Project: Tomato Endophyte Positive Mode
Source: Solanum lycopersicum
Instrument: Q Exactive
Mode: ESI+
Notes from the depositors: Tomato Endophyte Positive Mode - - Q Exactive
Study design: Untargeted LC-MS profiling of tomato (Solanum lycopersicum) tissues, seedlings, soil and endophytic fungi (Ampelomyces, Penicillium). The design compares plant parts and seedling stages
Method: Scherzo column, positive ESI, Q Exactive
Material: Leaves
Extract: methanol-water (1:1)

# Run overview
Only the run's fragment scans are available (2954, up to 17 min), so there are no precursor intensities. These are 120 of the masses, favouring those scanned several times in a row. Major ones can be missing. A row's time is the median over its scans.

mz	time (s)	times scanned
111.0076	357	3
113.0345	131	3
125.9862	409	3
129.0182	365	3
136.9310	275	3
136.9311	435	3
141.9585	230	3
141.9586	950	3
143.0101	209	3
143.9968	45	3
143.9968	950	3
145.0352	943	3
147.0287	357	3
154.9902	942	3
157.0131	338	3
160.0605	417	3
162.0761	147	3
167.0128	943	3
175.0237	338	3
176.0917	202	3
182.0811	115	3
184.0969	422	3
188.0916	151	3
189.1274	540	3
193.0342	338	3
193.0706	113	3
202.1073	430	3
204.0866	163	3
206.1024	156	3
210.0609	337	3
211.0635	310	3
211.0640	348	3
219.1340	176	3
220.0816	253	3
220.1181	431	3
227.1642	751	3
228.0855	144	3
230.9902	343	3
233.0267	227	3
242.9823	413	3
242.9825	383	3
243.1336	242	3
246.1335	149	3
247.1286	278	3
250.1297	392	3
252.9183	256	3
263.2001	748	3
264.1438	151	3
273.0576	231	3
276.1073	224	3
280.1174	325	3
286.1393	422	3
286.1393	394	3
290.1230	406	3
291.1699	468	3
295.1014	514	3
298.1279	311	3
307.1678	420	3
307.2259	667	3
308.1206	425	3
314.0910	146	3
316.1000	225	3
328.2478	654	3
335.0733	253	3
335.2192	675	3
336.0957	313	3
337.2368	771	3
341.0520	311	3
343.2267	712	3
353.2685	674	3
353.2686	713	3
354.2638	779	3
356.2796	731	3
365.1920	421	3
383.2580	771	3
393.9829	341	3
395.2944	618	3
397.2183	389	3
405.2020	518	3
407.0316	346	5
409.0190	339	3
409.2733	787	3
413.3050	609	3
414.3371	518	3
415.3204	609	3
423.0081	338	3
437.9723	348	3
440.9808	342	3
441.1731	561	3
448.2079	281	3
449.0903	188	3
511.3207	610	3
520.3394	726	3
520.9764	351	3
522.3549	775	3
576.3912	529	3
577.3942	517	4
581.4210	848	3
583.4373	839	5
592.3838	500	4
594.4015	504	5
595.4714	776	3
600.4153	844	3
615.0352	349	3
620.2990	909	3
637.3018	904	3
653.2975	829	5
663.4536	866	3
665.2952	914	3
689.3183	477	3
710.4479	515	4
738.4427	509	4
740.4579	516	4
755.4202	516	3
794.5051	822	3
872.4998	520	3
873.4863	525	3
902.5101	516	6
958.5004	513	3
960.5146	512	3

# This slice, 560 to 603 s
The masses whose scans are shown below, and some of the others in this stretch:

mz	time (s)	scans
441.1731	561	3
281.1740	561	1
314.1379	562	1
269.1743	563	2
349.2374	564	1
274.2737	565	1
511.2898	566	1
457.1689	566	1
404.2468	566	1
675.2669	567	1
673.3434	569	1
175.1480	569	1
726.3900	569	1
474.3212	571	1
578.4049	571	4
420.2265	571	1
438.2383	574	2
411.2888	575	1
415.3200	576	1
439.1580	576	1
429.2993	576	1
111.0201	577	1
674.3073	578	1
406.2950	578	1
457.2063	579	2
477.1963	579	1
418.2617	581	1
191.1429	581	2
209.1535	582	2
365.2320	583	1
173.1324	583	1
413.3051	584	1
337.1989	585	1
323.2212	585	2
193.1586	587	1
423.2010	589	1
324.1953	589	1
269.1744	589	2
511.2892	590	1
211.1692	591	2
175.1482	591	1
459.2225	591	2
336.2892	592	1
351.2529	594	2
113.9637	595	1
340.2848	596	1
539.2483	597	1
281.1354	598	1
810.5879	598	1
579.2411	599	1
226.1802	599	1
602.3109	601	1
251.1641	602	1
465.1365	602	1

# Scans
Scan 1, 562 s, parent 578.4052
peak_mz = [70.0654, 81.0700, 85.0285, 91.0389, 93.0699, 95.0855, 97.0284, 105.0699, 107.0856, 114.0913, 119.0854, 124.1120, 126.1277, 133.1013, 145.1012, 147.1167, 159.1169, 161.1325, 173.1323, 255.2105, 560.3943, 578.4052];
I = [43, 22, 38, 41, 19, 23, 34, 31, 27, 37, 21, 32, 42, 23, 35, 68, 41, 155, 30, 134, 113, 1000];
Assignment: Ion formula C33H56NO7+; adduct and structure open. Class: Steroids and steroid derivatives.
Peak formulas, by exact mass: m/z 70.0654 C4H8N+; m/z 81.0700 C6H9+; m/z 85.0285 C4H5O2+; m/z 91.0389 C3H7O3+; m/z 93.0699 C7H9+; m/z 95.0855 C7H11+; m/z 97.0284 C5H5O2+; m/z 105.0699 C8H9+; m/z 107.0856 C8H11+; m/z 114.0913 C6H12NO+; m/z 119.0854 C9H11+; m/z 124.1120 C8H14N+; m/z 126.1277 C8H16N+; m/z 133.1013 C10H13+; m/z 145.1012 C11H13+; m/z 147.1167 C11H15+; m/z 159.1169 C12H15+; m/z 161.1325 C12H17+; m/z 173.1323 C13H17+; m/z 255.2105 C19H27+; m/z 560.3943 C33H54NO6+ loss of H2O; m/z 578.4052 C33H56NO7+ precursor

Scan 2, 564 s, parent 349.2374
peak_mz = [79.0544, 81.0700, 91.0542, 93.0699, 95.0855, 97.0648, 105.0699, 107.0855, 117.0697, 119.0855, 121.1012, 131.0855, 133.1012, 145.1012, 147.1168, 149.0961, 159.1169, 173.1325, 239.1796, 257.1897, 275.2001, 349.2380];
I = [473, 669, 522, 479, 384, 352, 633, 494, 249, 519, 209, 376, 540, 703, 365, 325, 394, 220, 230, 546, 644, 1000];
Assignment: Ion formula C21H33O4+; adduct and structure open.
Peak formulas, by exact mass: m/z 79.0544 C6H7+; m/z 81.0700 C6H9+; m/z 91.0542 C7H7+; m/z 93.0699 C7H9+; m/z 95.0855 C7H11+; m/z 97.0648 C6H9O+; m/z 105.0699 C8H9+; m/z 107.0855 C8H11+; m/z 117.0697 C9H9+; m/z 119.0855 C9H11+; m/z 121.1012 C9H13+; m/z 131.0855 C10H11+; m/z 133.1012 C10H13+; m/z 145.1012 C11H13+; m/z 147.1168 C11H15+; m/z 149.0961 C10H13O+; m/z 159.1169 C12H15+ loss of C9H18O4; m/z 173.1325 C13H17+ loss of C8H16O4; m/z 239.1796 C18H23+; m/z 257.1897 C18H25O+ loss of C3H8O3; m/z 275.2001 C18H27O2+ loss of C3H6O2; m/z 349.2380 C21H33O4+ precursor

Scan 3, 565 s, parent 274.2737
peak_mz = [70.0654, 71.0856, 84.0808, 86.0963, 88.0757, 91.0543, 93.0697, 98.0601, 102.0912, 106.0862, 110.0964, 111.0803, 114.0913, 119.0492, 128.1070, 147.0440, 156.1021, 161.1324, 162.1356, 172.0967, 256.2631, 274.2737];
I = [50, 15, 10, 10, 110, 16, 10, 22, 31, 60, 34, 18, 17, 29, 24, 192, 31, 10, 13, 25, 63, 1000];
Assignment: Ion formula C16H36NO2+; adduct and structure open.
Peak formulas, by exact mass: m/z 71.0856 C5H11+; m/z 93.0697 C7H9+; m/z 111.0803 C7H11O+; m/z 256.2631 C16H34NO+ loss of H2O; m/z 274.2737 C16H36NO2+ precursor

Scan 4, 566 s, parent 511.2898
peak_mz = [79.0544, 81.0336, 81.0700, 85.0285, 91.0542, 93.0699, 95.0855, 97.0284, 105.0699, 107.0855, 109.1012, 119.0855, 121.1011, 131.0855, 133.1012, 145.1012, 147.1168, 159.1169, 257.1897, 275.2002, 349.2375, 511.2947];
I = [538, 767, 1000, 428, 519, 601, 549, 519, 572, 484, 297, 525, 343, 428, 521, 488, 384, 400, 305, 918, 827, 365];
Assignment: Tentative composition C27H43O9+.
Peak formulas, by exact mass: m/z 79.0544 C6H7+; m/z 81.0336 C5H5O+; m/z 81.0700 C6H9+; m/z 85.0285 C4H5O2+; m/z 91.0542 C7H7+; m/z 93.0699 C7H9+; m/z 95.0855 C7H11+; m/z 97.0284 C5H5O2+; m/z 105.0699 C8H9+; m/z 107.0855 C8H11+; m/z 109.1012 C8H13+; m/z 119.0855 C9H11+; m/z 121.1011 C9H13+; m/z 131.0855 C10H11+; m/z 133.1012 C10H13+; m/z 145.1012 C11H13+; m/z 147.1168 C11H15+; m/z 159.1169 C12H15+; m/z 257.1897 C18H25O+; m/z 275.2002 C18H27O2+; m/z 349.2375 C21H33O4+ loss of C6H10O5; m/z 511.2947 C27H43O9+ precursor

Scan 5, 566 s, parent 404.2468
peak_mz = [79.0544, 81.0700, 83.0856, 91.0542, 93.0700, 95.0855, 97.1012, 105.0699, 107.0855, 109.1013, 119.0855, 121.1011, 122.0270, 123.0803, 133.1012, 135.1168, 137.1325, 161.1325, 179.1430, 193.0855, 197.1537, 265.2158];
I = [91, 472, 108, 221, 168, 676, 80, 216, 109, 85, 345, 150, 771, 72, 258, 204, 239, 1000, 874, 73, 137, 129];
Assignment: C20H38NO5S+; most likely C20H37NO5S as [M+H]+. No structure assigned.
Peak formulas, by exact mass: m/z 79.0544 C6H7+; m/z 81.0700 C6H9+; m/z 83.0856 C6H11+; m/z 91.0542 C7H7+; m/z 93.0700 C7H9+; m/z 95.0855 C7H11+; m/z 97.1012 C7H13+; m/z 105.0699 C8H9+; m/z 107.0855 C8H11+; m/z 109.1013 C8H13+; m/z 119.0855 C9H11+; m/z 121.1011 C9H13+; m/z 122.0270 C3H8NO2S+; m/z 123.0803 C8H11O+; m/z 133.1012 C10H13+; m/z 135.1168 C10H15+; m/z 137.1325 C10H17+; m/z 161.1325 C12H17+; m/z 179.1430 C12H19O+; m/z 193.0855 C11H13O3+; m/z 197.1537 C12H21O2+; m/z 265.2158 C17H29O2+ loss of C3H9NO3S

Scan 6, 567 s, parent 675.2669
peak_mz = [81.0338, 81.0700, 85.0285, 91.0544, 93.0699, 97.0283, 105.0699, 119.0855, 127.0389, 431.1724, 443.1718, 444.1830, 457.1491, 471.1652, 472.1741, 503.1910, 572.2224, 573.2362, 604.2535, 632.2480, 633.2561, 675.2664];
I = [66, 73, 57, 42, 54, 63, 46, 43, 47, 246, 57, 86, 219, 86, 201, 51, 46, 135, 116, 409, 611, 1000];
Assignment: C35H39N4O10+; most likely C35H38N4O10 as [M+H]+. No structure assigned. This scan alone may not settle the call.
Peak formulas, by exact mass: m/z 81.0338 C5H5O+; m/z 81.0700 C6H9+; m/z 85.0285 C4H5O2+; m/z 91.0544 C7H7+; m/z 93.0699 C7H9+; m/z 97.0283 C5H5O2+; m/z 105.0699 C8H9+; m/z 119.0855 C9H11+; m/z 127.0389 C6H7O3+; m/z 431.1724 C24H23N4O4+; m/z 444.1830 C30H24N2O2+•; m/z 572.2224 C28H34N3O10+ loss of C7H5N; m/z 604.2535 C34H38NO9+ loss of CHN3O; m/z 633.2561 C33H37N4O9+ loss of C2H2O; m/z 675.2664 C35H39N4O10+ precursor

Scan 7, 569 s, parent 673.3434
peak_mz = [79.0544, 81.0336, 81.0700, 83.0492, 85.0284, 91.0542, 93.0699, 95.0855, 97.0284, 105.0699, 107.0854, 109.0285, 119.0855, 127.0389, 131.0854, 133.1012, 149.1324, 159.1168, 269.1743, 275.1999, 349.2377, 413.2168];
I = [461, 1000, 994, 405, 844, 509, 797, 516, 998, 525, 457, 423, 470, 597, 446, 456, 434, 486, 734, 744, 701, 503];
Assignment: Tentative composition C33H53O14+.
Peak formulas, by exact mass: m/z 79.0544 C6H7+; m/z 81.0336 C5H5O+; m/z 81.0700 C6H9+; m/z 83.0492 C5H7O+; m/z 85.0284 C4H5O2+; m/z 91.0542 C7H7+; m/z 93.0699 C7H9+; m/z 95.0855 C7H11+; m/z 97.0284 C5H5O2+; m/z 105.0699 C8H9+; m/z 107.0854 C8H11+; m/z 109.0285 C6H5O2+; m/z 119.0855 C9H11+; m/z 127.0389 C6H7O3+; m/z 131.0854 C10H11+; m/z 133.1012 C10H13+; m/z 149.1324 C11H17+; m/z 159.1168 C12H15+; m/z 269.1743 C15H25O4+; m/z 275.1999 C18H27O2+; m/z 349.2377 C21H33O4+; m/z 413.2168 C21H33O8+

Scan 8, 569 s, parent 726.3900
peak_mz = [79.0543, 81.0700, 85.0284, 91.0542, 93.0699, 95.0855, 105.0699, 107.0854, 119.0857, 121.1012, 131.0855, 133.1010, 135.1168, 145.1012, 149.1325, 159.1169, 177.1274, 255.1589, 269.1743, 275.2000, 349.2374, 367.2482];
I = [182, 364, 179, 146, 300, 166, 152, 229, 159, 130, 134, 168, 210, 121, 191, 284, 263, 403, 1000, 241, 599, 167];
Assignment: Tentative composition C33H60NO16+.
Peak formulas, by exact mass: m/z 79.0543 C6H7+; m/z 81.0700 C6H9+; m/z 85.0284 C4H5O2+; m/z 91.0542 C7H7+; m/z 93.0699 C7H9+; m/z 95.0855 C7H11+; m/z 105.0699 C8H9+; m/z 107.0854 C8H11+; m/z 119.0857 C9H11+; m/z 121.1012 C9H13+; m/z 131.0855 C10H11+; m/z 133.1010 C10H13+; m/z 135.1168 C10H15+; m/z 145.1012 C11H13+; m/z 149.1325 C11H17+; m/z 159.1169 C12H15+; m/z 177.1274 C12H17O+; m/z 255.1589 C14H23O4+; m/z 269.1743 C15H25O4+; m/z 275.2000 C18H27O2+; m/z 349.2374 C21H33O4+; m/z 367.2482 C21H35O5+

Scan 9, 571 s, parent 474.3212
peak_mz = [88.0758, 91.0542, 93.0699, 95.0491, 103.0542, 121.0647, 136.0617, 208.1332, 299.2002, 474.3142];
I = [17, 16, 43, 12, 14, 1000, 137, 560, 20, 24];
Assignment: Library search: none. Formula: undetermined. By mass alone: 136.0617 C5H6N5+, 121.0647 C8H9O+.

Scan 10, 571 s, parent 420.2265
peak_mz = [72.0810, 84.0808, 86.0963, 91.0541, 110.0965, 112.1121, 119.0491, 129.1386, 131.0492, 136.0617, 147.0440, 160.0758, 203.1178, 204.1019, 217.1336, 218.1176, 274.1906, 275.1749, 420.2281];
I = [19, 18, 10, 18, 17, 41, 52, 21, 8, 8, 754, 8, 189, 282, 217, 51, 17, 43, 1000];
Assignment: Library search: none. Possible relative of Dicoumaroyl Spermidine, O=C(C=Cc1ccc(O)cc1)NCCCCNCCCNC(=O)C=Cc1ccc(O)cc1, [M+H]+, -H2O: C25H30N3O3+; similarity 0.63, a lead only. Formula: undetermined. By mass alone: 112.1121 C7H14N+.

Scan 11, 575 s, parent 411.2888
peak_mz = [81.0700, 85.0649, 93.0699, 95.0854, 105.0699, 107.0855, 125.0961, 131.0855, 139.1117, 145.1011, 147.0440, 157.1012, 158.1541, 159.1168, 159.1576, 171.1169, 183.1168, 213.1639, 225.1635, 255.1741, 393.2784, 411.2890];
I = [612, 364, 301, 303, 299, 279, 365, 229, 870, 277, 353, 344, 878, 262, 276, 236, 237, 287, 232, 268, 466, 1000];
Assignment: Ion formula C27H39O3+; adduct and structure open.
Peak formulas, by exact mass: m/z 81.0700 C6H9+; m/z 85.0649 C5H9O+; m/z 93.0699 C7H9+; m/z 95.0854 C7H11+; m/z 105.0699 C8H9+; m/z 107.0855 C8H11+; m/z 125.0961 C8H13O+; m/z 131.0855 C10H11+; m/z 139.1117 C9H15O+; m/z 145.1011 C11H13+; m/z 147.0440 C9H7O2+; m/z 157.1012 C12H13+; m/z 159.1168 C12H15+; m/z 171.1169 C13H15+; m/z 183.1168 C14H15+; m/z 213.1639 C16H21+ loss of C11H18O3; m/z 225.1635 C17H21+ loss of C10H18O3; m/z 255.1741 C18H23O+ loss of C9H16O2; m/z 393.2784 C27H37O2+ loss of H2O; m/z 411.2890 C27H39O3+ precursor

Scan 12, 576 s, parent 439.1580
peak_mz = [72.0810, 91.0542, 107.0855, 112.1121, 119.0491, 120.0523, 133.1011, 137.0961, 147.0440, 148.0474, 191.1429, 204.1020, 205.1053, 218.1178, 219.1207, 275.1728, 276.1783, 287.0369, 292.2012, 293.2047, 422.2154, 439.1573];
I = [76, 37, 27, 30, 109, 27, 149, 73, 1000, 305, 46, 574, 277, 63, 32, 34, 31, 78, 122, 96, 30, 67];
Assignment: Tentative composition C19H28NaO10+. This scan alone may not settle the call.

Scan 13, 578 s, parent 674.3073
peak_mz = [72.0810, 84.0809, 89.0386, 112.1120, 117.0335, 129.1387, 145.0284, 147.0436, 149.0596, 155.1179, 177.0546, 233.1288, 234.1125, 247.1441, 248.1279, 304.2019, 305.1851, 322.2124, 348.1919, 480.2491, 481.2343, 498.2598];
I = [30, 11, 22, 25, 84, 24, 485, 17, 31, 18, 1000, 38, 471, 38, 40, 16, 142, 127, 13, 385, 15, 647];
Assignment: [M+H]+ of C37H43N3O9; best candidate, uncertain: N(1),N(5),N(10)-triferuloyl spermidine, COc1cc(C=CC(=O)NCCCCN(CCCNC(=O)C=Cc2ccc(O)c(OC)c2)C(=O)C=Cc2ccc(O)c(OC)c2)ccc1O. Class: Cinnamic acids and derivatives.
Peak formulas, by exact mass: m/z 117.0335 C8H5O+; m/z 145.0284 C9H5O2+; m/z 177.0546 C10H9O3+; m/z 234.1125 C13H16NO3+; m/z 248.1279 C14H18NO3+; m/z 305.1851 C17H25N2O3+; m/z 322.2124 C17H28N3O3+; m/z 480.2491 C27H34N3O5+ loss of C10H10O4; m/z 498.2598 C27H36N3O6+ loss of C10H8O3
Possible structures for C37H43N3O9 [M+H]+ (probability): N(1),N(5),N(10)-triferuloyl spermidine, COc1cc(C=CC(=O)NCCCCN(CCCNC(=O)C=Cc2ccc(O)c(OC)c2)C(=O)C=Cc2ccc(O)c(OC)c2)ccc1O, p=0.54; COc1cc(C=CC(=O)C(CCCNCCCN)N(C(=O)C=Cc2ccc(O)c(OC)c2)C(=O)C=Cc2ccc(O)c(OC)c2)ccc1O, p=0.04; none of these, p=0.42

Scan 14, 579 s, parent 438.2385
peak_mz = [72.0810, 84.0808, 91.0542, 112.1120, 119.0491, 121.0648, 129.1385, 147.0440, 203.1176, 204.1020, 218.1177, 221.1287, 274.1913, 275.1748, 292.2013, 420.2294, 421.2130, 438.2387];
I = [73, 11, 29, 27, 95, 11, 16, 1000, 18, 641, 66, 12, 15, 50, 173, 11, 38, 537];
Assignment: Formula C25H31N3O4, ion [M+H]+. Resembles Dicoumaroyl Spermidine (O=C(C=Cc1ccc(O)cc1)NCCCCNCCCNC(=O)C=Cc1ccc(O)cc1) but not peak for peak; possibly an isomer. Compound class: Benzenoids / Benzene and substituted derivatives.
Peak formulas, by exact mass: m/z 72.0810 C4H10N+; m/z 119.0491 C8H7O+; m/z 129.1385 C7H17N2+; m/z 147.0440 C9H7O2+; m/z 203.1176 C12H15N2O+; m/z 204.1020 C12H14NO2+; m/z 221.1287 C12H17N2O2+; m/z 274.1913 C16H24N3O+ loss of C9H8O3; m/z 275.1748 C16H23N2O2+ loss of C9H9NO2; m/z 292.2013 C16H26N3O2+ loss of C9H6O2; m/z 421.2130 C25H29N2O4+ loss of NH3; m/z 438.2387 C25H32N3O4+ precursor

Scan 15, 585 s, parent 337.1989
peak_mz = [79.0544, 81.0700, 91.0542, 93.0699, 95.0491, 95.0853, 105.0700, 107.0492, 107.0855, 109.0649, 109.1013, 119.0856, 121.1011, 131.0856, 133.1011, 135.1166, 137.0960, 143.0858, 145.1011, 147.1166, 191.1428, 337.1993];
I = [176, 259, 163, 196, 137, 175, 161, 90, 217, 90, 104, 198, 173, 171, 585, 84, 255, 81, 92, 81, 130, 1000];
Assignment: Tentative composition C19H29O5+. This scan alone may not settle the call.
Peak formulas, by exact mass: m/z 79.0544 C6H7+; m/z 81.0700 C6H9+; m/z 91.0542 C7H7+; m/z 93.0699 C7H9+; m/z 95.0491 C6H7O+; m/z 95.0853 C7H11+; m/z 105.0700 C8H9+; m/z 107.0492 C7H7O+; m/z 107.0855 C8H11+; m/z 109.0649 C7H9O+; m/z 109.1013 C8H13+; m/z 119.0856 C9H11+; m/z 121.1011 C9H13+; m/z 131.0856 C10H11+; m/z 133.1011 C10H13+; m/z 135.1166 C10H15+; m/z 137.0960 C9H13O+; m/z 143.0858 C11H11+ loss of C8H18O5; m/z 145.1011 C11H13+ loss of C8H16O5; m/z 147.1166 C11H15+ loss of C8H14O5; m/z 191.1428 C13H19O+ loss of C6H10O4; m/z 337.1993 C19H29O5+ precursor

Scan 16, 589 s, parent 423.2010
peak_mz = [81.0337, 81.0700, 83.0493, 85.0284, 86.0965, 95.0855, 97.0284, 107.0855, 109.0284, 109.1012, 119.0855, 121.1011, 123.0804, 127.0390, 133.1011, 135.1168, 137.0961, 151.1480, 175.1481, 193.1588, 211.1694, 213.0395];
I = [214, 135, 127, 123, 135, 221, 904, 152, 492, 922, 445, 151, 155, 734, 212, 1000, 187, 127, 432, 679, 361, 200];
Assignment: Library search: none. Formula: undetermined. By mass alone: 151.1480 C11H19+, 137.0961 C9H13O+, 135.1168 C10H15+, 133.1011 C10H13+, 127.0390 C6H7O3+, 123.0804 C8H11O+, 121.1011 C9H13+, 119.0855 C9H11+, 109.1012 C8H13+, 109.0284 C6H5O2+, 107.0855 C8H11+, 97.0284 C5H5O2+, 95.0855 C7H11+, 86.0965 C5H12N+, 85.0284 C4H5O2+, 83.0493 C5H7O+, 81.0700 C6H9+, 81.0337 C5H5O+.

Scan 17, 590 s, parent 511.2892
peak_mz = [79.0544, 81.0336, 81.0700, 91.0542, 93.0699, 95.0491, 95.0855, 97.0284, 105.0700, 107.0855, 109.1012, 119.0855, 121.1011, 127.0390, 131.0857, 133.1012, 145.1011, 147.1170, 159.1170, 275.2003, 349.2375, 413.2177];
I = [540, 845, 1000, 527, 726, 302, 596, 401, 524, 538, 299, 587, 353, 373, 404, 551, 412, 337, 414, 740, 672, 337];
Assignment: Tentative composition C27H43O9+.
Peak formulas, by exact mass: m/z 79.0544 C6H7+; m/z 81.0336 C5H5O+; m/z 81.0700 C6H9+; m/z 91.0542 C7H7+; m/z 93.0699 C7H9+; m/z 95.0491 C6H7O+; m/z 95.0855 C7H11+; m/z 97.0284 C5H5O2+; m/z 105.0700 C8H9+; m/z 107.0855 C8H11+; m/z 109.1012 C8H13+; m/z 119.0855 C9H11+; m/z 121.1011 C9H13+; m/z 127.0390 C6H7O3+; m/z 131.0857 C10H11+; m/z 133.1012 C10H13+; m/z 145.1011 C11H13+; m/z 147.1170 C11H15+; m/z 159.1170 C12H15+; m/z 275.2003 C18H27O2+; m/z 349.2375 C21H33O4+ loss of C6H10O5; m/z 413.2177 C21H33O8+ loss of C6H10O

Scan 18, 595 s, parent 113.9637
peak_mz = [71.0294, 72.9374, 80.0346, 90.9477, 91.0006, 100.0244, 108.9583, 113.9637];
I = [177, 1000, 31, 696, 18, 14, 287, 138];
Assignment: Probably not a sample metabolite as such: iron adduct ion, FeC2H4NO+.

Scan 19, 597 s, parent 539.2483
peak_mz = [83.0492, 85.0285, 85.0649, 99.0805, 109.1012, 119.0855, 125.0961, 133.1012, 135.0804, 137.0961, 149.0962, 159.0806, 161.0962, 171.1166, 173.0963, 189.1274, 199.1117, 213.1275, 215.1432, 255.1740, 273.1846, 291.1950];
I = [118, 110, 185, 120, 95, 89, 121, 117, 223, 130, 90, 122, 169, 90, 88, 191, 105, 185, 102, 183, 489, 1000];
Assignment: C27H39O11+; most likely C27H38O11 as [M+H]+. No structure assigned.
Peak formulas, by exact mass: m/z 83.0492 C5H7O+; m/z 85.0285 C4H5O2+; m/z 85.0649 C5H9O+; m/z 99.0805 C6H11O+; m/z 109.1012 C8H13+; m/z 119.0855 C9H11+; m/z 125.0961 C8H13O+; m/z 133.1012 C10H13+; m/z 135.0804 C9H11O+; m/z 137.0961 C9H13O+; m/z 149.0962 C10H13O+; m/z 159.0806 C11H11O+; m/z 161.0962 C11H13O+; m/z 171.1166 C13H15+; m/z 173.0963 C12H13O+; m/z 189.1274 C13H17O+; m/z 199.1117 C14H15O+; m/z 213.1275 C15H17O+; m/z 215.1432 C15H19O+; m/z 255.1740 C18H23O+; m/z 273.1846 C18H25O2+; m/z 291.1950 C18H27O3+

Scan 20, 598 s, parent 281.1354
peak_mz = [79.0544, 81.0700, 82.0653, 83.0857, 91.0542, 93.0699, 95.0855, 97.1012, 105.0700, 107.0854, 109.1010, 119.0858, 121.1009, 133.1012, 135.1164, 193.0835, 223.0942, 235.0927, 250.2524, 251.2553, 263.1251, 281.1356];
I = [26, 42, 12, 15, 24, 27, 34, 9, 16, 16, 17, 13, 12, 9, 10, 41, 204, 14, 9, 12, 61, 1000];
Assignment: Tentative composition C13H22NaO5+.
Peak formulas, by exact mass: m/z 79.0544 C6H7+; m/z 81.0700 C6H9+; m/z 83.0857 C6H11+ loss of C7H11NaO5; m/z 91.0542 C7H7+; m/z 93.0699 C7H9+ loss of C6H13NaO5; m/z 95.0855 C7H11+ loss of C6H11NaO5; m/z 97.1012 C7H13+ loss of C6H9NaO5; m/z 105.0700 C8H9+; m/z 107.0854 C8H11+ loss of C5H11NaO5; m/z 109.1010 C8H13+ loss of C5H9NaO5; m/z 119.0858 C9H11+; m/z 121.1009 C9H13+ loss of C4H9NaO5; m/z 133.1012 C10H13+; m/z 135.1164 C10H15+ loss of C3H7NaO5; m/z 193.0835 C9H14NaO3+ loss of C4H8O2; m/z 223.0942 C10H16NaO4+ loss of C3H6O; m/z 263.1251 C13H20NaO4+ loss of H2O; m/z 281.1356 C13H22NaO5+ precursor

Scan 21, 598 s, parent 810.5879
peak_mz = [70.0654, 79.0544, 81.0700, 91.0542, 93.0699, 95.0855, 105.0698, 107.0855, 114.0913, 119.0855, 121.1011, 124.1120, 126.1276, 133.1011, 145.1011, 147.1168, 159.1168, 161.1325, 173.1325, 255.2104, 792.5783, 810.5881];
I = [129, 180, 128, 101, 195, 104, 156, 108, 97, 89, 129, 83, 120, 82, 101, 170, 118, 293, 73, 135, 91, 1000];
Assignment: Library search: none. Formula: undetermined. Losses from the precursor: H2O to 792.5783. By mass alone: 173.1325 C13H17+, 161.1325 C12H17+, 159.1168 C12H15+, 147.1168 C11H15+, 145.1011 C11H13+, 133.1011 C10H13+, 126.1276 C8H16N+, 124.1120 C8H14N+, 121.1011 C9H13+, 119.0855 C9H11+, 114.0913 C6H12NO+, 107.0855 C8H11+, 105.0698 C8H9+, 95.0855 C7H11+, 93.0699 C7H9+, 91.0542 C7H7+, 81.0700 C6H9+, 79.0544 C6H7+, 70.0654 C4H8N+. Possible markers: 91.0542 (benzyl or tropylium), 70.0654 (proline immonium).

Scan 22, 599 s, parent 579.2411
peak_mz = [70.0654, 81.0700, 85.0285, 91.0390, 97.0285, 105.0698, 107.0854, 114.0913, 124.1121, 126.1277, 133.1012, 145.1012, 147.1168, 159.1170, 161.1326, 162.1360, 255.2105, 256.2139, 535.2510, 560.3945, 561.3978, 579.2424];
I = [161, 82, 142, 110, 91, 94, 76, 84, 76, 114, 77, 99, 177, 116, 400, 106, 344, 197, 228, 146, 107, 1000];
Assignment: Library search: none. Formula: undetermined. Losses from the precursor: CO2 to 535.2510. By mass alone: 161.1326 C12H17+, 159.1170 C12H15+, 147.1168 C11H15+, 145.1012 C11H13+, 133.1012 C10H13+, 126.1277 C8H16N+, 124.1121 C8H14N+, 114.0913 C6H12NO+, 107.0854 C8H11+, 105.0698 C8H9+, 97.0285 C5H5O2+, 91.0390 C3H7O3+, 85.0285 C4H5O2+, 81.0700 C6H9+, 70.0654 C4H8N+. Possible markers: 70.0654 (proline immonium).

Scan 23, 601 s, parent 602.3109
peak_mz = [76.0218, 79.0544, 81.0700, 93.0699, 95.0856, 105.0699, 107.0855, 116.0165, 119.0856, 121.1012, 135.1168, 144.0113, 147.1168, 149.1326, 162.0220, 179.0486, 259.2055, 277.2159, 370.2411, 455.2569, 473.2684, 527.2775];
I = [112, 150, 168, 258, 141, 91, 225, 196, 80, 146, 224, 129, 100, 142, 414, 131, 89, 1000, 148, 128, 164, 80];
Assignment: C28H48N3O9S+; most likely C28H47N3O9S as [M+H]+. No structure assigned. Class: Carboxylic acids and derivatives.
Peak formulas, by exact mass: m/z 76.0218 C2H6NS+; m/z 79.0544 C6H7+; m/z 81.0700 C6H9+; m/z 93.0699 C7H9+; m/z 95.0856 C7H11+; m/z 105.0699 C8H9+; m/z 107.0855 C8H11+; m/z 116.0165 C4H6NOS+; m/z 119.0856 C9H11+; m/z 121.1012 C9H13+; m/z 135.1168 C10H15+; m/z 144.0113 C5H6NO2S+; m/z 147.1168 C11H15+; m/z 149.1326 C11H17+; m/z 162.0220 C5H8NO3S+; m/z 259.2055 C18H27O+; m/z 277.2159 C18H29O2+; m/z 370.2411 C20H36NO3S+; m/z 455.2569 C23H39N2O5S+ loss of C5H9NO4; m/z 473.2684 C23H41N2O6S+ loss of C5H7NO3; m/z 527.2775 C26H43N2O7S+ loss of C2H5NO2

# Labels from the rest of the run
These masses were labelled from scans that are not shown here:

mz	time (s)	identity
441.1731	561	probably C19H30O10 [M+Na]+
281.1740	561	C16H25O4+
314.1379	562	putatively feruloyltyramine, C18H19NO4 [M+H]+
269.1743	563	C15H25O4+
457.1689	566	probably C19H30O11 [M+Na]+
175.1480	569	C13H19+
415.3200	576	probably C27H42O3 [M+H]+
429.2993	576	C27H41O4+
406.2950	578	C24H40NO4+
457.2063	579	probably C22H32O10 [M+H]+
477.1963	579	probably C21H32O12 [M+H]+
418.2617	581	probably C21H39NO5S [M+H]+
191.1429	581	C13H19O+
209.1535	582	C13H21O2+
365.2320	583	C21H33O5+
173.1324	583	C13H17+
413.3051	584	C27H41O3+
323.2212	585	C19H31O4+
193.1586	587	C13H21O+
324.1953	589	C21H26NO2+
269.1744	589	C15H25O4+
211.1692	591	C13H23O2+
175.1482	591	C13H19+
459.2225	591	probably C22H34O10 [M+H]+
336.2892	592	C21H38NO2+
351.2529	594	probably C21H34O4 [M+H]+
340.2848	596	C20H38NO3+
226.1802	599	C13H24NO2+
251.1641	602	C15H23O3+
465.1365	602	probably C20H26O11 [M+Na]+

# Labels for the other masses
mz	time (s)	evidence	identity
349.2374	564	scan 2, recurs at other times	C21H33O4+ (perhaps background, or a peak's tail)
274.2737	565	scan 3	C16H36NO2+
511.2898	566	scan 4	tentatively C27H43O9+
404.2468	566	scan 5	probably C20H37NO5S [M+H]+
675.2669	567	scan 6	probably C35H38N4O10 [M+H]+
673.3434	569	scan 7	tentatively C33H53O14+
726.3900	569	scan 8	tentatively C33H60NO16+
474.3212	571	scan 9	unlabelled
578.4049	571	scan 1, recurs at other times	C33H56NO7+ (perhaps background, or a peak's tail)
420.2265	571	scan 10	unlabelled
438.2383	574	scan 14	tentatively Dicoumaroyl Spermidine or an isomer, C25H31N3O4 [M+H]+
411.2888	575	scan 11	C27H39O3+
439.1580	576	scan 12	tentatively C19H28NaO10+
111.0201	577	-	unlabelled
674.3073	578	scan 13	tentatively N(1),N(5),N(10)-triferuloyl spermidine, C37H43N3O9 [M+H]+
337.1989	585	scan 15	tentatively C19H29O5+
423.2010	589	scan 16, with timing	probably [M+H-2H2O]+ of the molecule that gives 459.2225 (C22H34O10)
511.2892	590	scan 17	tentatively C27H43O9+
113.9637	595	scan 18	probably an iron adduct ion
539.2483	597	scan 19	probably C27H38O11 [M+H]+
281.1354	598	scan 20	tentatively C13H22NaO5+
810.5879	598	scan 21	unlabelled
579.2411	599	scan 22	unlabelled
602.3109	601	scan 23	probably C28H47N3O9S [M+H]+

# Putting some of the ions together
- At 591 s, 2 masses probably come from one molecule, C22H34O10: 459.2225 [M+H]+ and 423.2010 [M+H-2H2O]+.